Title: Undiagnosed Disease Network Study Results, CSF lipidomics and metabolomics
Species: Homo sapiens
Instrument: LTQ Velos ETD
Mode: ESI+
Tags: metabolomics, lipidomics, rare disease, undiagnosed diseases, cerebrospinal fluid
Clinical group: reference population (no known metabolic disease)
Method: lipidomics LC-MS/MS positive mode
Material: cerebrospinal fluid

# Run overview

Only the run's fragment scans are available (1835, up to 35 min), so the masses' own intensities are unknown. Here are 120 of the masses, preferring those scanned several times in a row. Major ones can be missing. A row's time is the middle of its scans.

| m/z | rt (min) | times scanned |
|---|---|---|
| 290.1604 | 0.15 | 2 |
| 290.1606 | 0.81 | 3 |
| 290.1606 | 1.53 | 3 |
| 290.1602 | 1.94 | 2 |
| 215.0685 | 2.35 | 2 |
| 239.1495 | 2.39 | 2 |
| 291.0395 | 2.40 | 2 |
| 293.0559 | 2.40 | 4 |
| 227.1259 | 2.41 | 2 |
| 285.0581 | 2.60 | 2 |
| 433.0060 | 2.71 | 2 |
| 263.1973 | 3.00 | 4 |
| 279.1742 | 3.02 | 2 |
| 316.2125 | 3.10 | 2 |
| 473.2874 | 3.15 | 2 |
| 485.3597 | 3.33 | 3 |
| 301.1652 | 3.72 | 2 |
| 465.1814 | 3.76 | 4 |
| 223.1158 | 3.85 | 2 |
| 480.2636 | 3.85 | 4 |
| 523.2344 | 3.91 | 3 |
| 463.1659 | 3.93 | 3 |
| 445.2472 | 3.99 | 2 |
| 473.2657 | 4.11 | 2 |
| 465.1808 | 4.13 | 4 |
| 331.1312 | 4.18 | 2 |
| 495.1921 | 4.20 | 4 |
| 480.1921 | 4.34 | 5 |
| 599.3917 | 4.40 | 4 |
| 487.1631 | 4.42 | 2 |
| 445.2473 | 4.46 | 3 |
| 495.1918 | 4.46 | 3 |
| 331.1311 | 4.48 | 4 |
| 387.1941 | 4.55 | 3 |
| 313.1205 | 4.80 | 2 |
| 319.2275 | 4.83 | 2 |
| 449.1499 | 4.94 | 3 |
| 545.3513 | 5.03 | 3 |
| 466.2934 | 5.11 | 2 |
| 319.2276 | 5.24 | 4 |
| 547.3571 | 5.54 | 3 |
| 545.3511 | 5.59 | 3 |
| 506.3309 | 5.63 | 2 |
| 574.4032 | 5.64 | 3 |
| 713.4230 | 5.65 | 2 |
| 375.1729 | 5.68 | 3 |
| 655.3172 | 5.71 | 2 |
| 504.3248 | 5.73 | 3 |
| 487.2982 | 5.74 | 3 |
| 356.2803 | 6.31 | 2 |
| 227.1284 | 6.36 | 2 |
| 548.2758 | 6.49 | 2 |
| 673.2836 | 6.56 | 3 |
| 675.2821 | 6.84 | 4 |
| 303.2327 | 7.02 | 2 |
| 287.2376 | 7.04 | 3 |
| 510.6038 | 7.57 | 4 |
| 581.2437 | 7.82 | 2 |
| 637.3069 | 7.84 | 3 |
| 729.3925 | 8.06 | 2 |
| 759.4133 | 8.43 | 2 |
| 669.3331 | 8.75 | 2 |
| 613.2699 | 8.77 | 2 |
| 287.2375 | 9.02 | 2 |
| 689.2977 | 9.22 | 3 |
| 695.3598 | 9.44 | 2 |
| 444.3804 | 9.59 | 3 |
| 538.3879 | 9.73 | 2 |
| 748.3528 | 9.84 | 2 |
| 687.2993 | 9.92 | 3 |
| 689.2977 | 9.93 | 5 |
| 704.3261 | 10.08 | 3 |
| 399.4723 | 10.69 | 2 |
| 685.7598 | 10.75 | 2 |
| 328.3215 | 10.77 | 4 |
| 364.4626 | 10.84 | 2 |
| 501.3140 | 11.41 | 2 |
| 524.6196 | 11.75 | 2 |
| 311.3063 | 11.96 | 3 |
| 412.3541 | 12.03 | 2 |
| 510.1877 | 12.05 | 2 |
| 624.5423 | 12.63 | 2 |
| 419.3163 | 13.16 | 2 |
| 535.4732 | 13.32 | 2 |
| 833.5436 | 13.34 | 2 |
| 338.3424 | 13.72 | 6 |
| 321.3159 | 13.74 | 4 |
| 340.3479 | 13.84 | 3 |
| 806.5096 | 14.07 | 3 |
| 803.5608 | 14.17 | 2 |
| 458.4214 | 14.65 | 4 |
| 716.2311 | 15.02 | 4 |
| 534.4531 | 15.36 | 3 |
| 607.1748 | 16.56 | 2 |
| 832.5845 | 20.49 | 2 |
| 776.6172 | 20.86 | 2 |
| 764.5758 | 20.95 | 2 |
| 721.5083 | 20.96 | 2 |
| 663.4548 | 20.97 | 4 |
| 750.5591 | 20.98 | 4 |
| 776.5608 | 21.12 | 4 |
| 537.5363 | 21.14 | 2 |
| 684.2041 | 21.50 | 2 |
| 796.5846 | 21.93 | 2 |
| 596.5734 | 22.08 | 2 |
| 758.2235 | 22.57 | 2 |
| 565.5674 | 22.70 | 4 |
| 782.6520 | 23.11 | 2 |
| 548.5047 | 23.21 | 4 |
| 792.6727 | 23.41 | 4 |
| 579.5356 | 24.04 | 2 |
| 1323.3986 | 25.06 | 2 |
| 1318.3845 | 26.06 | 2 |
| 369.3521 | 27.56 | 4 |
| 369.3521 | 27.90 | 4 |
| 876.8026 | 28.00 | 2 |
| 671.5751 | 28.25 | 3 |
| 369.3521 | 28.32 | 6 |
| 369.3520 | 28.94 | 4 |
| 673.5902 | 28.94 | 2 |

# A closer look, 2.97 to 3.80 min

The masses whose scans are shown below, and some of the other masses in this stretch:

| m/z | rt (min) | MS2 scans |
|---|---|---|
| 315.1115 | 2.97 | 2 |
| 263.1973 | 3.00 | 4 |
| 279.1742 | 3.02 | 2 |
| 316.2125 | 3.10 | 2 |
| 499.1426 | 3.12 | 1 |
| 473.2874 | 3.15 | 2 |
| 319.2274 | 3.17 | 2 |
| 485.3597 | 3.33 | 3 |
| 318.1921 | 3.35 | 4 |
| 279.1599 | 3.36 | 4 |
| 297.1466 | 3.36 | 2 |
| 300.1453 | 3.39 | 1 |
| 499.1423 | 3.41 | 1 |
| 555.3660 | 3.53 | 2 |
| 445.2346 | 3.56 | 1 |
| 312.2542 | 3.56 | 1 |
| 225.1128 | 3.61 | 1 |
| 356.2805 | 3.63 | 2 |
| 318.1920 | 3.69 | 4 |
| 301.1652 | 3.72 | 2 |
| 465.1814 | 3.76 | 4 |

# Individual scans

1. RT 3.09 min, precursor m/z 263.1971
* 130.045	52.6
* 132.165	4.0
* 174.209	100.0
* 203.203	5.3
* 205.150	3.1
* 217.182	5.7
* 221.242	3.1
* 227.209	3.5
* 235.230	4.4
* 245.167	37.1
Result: Ion formula C12H27N2O4+; adduct and structure open. A better scan would help confirm this.

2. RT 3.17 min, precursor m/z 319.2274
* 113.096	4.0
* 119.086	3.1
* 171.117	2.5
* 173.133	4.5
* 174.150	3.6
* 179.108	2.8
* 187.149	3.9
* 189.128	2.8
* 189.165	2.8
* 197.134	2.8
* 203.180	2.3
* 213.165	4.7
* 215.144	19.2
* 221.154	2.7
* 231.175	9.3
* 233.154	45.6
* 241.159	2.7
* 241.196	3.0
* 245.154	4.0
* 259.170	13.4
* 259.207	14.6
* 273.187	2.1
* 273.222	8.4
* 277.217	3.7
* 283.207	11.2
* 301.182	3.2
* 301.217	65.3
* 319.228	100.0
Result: Ion formula C20H31O3+; adduct and structure open. Estimated probability 1.00.
Peaks:
  319.228 = C20H31O3+ (precursor)
  301.217 = C20H29O2+ loss of H2O
  283.207 = C20H27O+ loss of 2 H2O
  277.217 = C18H29O2+ loss of C2H2O
  273.222 = C19H29O+ loss of CH2O2
  259.207 = C18H27O+ loss of C2H4O2
  259.170 = C17H23O2+ loss of C3H8O
  245.154 = C16H21O2+ loss of C4H10O
  241.196 = C18H25+ loss of C2H6O3
  241.159 = C17H21O+
  233.154 = C15H21O2+ loss of C5H10O
  231.175 = C16H23O+ loss of C4H8O2
  221.154 = C14H21O2+ loss of C6H10O
  215.144 = C15H19O+
  213.165 = C16H21+
  189.165 = C14H21+
  189.128 = C13H17O+
  187.149 = C14H19+
  179.108 = C11H15O2+
  173.133 = C13H17+
  119.086 = C9H11+
  113.096 = C7H13O+

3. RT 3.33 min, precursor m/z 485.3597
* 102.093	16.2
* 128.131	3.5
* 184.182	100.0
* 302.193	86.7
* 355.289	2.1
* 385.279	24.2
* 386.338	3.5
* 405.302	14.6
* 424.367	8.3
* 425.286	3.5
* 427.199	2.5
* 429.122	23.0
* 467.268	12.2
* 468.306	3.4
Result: Tentative composition C26H49N2O6+. A better scan would help confirm this. Estimated probability 0.71.
Peaks:
  405.302 = C25H41O4+
  102.093 = C5H12NO+

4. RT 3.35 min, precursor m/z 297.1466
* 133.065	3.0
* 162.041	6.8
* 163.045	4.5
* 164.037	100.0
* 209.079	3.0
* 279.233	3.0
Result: Tentative formulas, best first: C14H21N2O5+, score 0.09.

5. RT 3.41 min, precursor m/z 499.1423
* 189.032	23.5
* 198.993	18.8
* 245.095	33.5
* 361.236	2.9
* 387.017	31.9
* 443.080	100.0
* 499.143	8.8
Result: Tentative formulas, best first: C15H32O16P+, score 0.15. Precursor loses C4H8 to 443.080.

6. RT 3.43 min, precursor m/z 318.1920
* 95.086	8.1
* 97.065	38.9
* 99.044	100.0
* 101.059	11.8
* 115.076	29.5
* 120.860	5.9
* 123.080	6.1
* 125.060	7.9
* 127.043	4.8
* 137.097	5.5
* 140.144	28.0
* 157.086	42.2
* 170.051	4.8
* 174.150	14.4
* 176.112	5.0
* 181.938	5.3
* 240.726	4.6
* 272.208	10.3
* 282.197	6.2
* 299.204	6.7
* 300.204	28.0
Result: Tentative composition C15H28NO6+. Estimated probability 0.68.
Peaks:
  174.150 = C9H20NO2+
  157.086 = C8H13O3+
  137.097 = C9H13O+
  125.060 = C7H9O2+
  123.080 = C8H11O+
  115.076 = C6H11O2+
  101.059 = C5H9O2+
  99.044 = C5H7O2+
  97.065 = C6H9O+
  95.086 = C7H11+

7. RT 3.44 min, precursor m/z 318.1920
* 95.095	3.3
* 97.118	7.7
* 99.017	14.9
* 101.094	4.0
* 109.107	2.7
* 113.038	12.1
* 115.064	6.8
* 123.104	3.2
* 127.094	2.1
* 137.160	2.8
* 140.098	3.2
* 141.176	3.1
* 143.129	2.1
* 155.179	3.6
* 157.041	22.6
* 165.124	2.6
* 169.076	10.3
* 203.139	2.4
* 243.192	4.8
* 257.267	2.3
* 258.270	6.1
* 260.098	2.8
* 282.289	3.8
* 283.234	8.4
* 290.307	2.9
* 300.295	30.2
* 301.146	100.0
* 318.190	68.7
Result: Ion formula C15H28NO6+; adduct and structure open. A better scan would help confirm this.

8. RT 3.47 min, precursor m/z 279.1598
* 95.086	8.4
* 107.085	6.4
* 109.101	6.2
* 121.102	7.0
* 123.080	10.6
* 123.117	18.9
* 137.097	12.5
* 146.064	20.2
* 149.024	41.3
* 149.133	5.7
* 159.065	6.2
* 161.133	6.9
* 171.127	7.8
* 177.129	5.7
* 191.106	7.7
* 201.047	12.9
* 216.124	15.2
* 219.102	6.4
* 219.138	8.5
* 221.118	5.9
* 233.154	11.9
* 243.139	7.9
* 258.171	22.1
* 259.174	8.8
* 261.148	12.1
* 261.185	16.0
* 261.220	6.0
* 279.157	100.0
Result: Likely formula C16H22O4 ([M+H]+, ion C16H23O4+). Estimated probability 0.83.
Peaks:
  279.157 = C16H23O4+ (precursor)
  261.148 = C16H21O3+ loss of H2O
  243.139 = C16H19O2+ loss of 2 H2O
  233.154 = C15H21O2+ loss of CH2O2
  221.118 = C13H17O3+ loss of C3H6O
  219.138 = C14H19O2+ loss of C2H4O2
  219.102 = C13H15O3+ loss of C3H8O
  191.106 = C12H15O2+ loss of C4H8O2
  177.129 = C12H17O+
  161.133 = C12H17+
  159.065 = C7H11O4+
  149.133 = C11H17+
  149.024 = C8H5O3+
  137.097 = C9H13O+
  123.117 = C9H15+
  123.080 = C8H11O+
  121.102 = C9H13+
  109.101 = C8H13+
  107.085 = C8H11+
  95.086 = C7H11+
Possible structures for C16H22O4 [M+H]+ (probability):
  Dibutyl phthalate, CCCCOC(=O)c1ccccc1C(=O)OCCCC: 7%
  Octyl hydrogen phthalate, CCCCCCCCOC(=O)c1ccccc1C(=O)O: 3%
  none of these: 90%

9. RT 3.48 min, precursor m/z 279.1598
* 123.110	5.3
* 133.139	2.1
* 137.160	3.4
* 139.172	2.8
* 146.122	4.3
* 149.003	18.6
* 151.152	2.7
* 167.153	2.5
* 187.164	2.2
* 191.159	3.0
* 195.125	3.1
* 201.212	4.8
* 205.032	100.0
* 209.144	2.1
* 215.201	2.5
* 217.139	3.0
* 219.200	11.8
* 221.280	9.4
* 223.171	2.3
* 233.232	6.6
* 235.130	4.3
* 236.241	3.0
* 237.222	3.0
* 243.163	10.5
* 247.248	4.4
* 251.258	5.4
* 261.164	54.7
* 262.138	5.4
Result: Ion formula C16H23O4+; adduct and structure open. A better scan would help confirm this. Much of the strong signal is not assigned to this ion.

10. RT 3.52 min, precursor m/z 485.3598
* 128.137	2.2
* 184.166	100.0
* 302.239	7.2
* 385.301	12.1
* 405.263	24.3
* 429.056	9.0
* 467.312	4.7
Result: Tentative composition C26H49N2O6+. A better scan would help confirm this. Much of the strong signal is not assigned to this ion.

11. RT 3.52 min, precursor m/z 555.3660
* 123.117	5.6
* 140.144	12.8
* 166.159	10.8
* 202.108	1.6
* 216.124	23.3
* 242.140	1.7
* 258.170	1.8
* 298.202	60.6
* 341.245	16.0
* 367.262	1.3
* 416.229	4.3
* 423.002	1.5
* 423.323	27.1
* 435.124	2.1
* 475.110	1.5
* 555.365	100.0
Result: Likely formula C29H50N2O8 ([M+H]+, ion C29H51N2O8+). A better scan would help confirm this. Estimated probability 0.76.
Peaks:
  555.365 = C29H51N2O8+ (precursor)
  423.323 = C24H43N2O4+
  416.229 = C20H34NO8+
  341.245 = C18H33N2O4+
  298.202 = C16H28NO4+
  216.124 = C10H18NO4+
  166.159 = C11H20N+
  140.144 = C9H18N+
  123.117 = C9H15+

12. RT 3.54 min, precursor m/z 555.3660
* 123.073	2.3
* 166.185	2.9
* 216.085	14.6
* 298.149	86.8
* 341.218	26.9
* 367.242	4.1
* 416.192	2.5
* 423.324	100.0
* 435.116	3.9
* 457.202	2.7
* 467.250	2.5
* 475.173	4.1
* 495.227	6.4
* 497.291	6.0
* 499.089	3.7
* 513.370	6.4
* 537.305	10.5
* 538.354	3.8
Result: Likely formula C29H50N2O8 ([M+H]+, ion C29H51N2O8+). A better scan would help confirm this. Estimated probability 0.79.
Peaks:
  497.291 = C25H41N2O8+ loss of C4H10
  423.324 = C24H43N2O4+
  367.242 = C16H35N2O7+
  341.218 = C15H33O8+
  298.149 = C11H24NO8+

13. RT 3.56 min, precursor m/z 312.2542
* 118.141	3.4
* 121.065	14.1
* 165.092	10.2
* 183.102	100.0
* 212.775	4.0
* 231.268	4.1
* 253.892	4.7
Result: [M+NH4]+ of C18H30O3; a weak lead is NP-40, CC(C)(C)CC(C)(C)c1ccc(OCCOCCO)cc1 or something close to it. Estimated probability 0.51.
Peaks:
  183.102 = C10H15O3+
  165.092 = C10H13O2+
  121.065 = C8H9O+
Possible structures for C18H30O3 [M+NH4]+ (probability):
  NP-40, CC(C)(C)CC(C)(C)c1ccc(OCCOCCO)cc1: 44%
  none of these: 56%

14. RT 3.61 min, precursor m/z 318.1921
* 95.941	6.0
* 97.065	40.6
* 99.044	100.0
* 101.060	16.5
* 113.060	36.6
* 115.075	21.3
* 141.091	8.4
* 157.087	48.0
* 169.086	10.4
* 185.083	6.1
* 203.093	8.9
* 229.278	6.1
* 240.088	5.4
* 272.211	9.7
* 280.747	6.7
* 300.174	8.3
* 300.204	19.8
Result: Likely formula C15H24O6 ([M+NH4]+, ion C15H28NO6+). Estimated probability 0.90.
Peaks:
  203.093 = C9H15O5+
  169.086 = C9H13O3+
  157.087 = C8H13O3+
  141.091 = C8H13O2+
  115.075 = C6H11O2+
  113.060 = C6H9O2+
  101.060 = C5H9O2+
  99.044 = C5H7O2+
  97.065 = C6H9O+

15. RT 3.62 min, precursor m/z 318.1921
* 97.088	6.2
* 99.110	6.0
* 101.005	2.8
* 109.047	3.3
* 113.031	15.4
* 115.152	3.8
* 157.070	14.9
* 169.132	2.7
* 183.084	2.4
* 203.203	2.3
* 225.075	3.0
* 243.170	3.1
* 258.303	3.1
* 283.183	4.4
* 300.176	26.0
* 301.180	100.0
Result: Ion formula C15H28NO6+; adduct and structure open. A better scan would help confirm this. Much of the strong signal is not assigned to this ion.

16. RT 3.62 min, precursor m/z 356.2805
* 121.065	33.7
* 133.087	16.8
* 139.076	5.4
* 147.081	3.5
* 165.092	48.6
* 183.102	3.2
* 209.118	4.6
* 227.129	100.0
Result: [M+NH4]+ of C20H34O4; a weak lead is CC(C)(C)CC(C)(C)c1ccc(OCCOCCOCCO)cc1 or something close to it. Estimated probability 0.52. Class: Benzene and substituted derivatives.
Peaks:
  227.129 = C12H19O4+
  165.092 = C10H13O2+
  139.076 = C8H11O2+
  121.065 = C8H9O+
Possible structures for C20H34O4 [M+NH4]+ (probability):
  CC(C)(C)CC(C)(C)c1ccc(OCCOCCOCCO)cc1: 38%
  CCCCCC(C)(C)c1ccc(OCCOCCOCCO)cc1: 6%
  none of these: 56%

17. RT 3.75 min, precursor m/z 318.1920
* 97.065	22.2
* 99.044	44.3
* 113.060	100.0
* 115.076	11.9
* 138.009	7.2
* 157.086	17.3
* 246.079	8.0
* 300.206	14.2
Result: Ion formula C15H28NO6+; adduct and structure open. A better scan would help confirm this. Estimated probability 0.91.
Peaks:
  157.086 = C8H13O3+
  115.076 = C6H11O2+
  113.060 = C6H9O2+
  99.044 = C5H7O2+
  97.065 = C6H9O+

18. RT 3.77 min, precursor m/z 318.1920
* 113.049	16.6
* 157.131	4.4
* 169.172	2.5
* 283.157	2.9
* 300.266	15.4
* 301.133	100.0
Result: Ion formula C15H28NO6+; adduct and structure open. A better scan would help confirm this. Much of the strong signal is not assigned to this ion.

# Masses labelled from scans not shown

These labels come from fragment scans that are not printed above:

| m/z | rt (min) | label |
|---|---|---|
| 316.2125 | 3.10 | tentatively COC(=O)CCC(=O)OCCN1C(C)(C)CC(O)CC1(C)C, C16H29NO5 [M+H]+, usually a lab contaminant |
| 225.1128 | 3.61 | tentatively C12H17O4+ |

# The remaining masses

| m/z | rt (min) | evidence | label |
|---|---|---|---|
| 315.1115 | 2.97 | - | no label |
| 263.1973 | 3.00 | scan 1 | probably C12H27N2O4+ |
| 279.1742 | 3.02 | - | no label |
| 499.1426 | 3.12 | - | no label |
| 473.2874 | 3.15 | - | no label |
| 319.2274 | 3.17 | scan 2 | C20H31O3+ |
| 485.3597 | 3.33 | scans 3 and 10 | tentatively C26H49N2O6+ |
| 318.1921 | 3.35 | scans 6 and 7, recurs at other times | tentatively C15H28NO6+ (perhaps background, or a peak's tail) |
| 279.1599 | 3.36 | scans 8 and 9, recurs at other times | probably C16H22O4 [M+H]+ (perhaps background, or a peak's tail) |
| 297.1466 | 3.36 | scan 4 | no label |
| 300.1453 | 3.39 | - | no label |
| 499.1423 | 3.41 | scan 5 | no label |
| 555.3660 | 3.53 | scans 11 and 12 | probably C29H50N2O8 [M+H]+ |
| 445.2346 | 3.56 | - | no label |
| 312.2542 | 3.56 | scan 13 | tentatively NP-40 or an isomer, C18H30O3 [M+NH4]+, usually a lab contaminant |
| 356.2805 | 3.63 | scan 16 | tentatively CC(C)(C)CC(C)(C)c1ccc(OCCOCCOCCO)cc1 or an isomer, C20H34O4 [M+NH4]+, usually a lab contaminant |
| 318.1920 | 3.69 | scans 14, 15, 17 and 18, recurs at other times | probably C15H24O6 [M+NH4]+ (perhaps background, or a peak's tail) |
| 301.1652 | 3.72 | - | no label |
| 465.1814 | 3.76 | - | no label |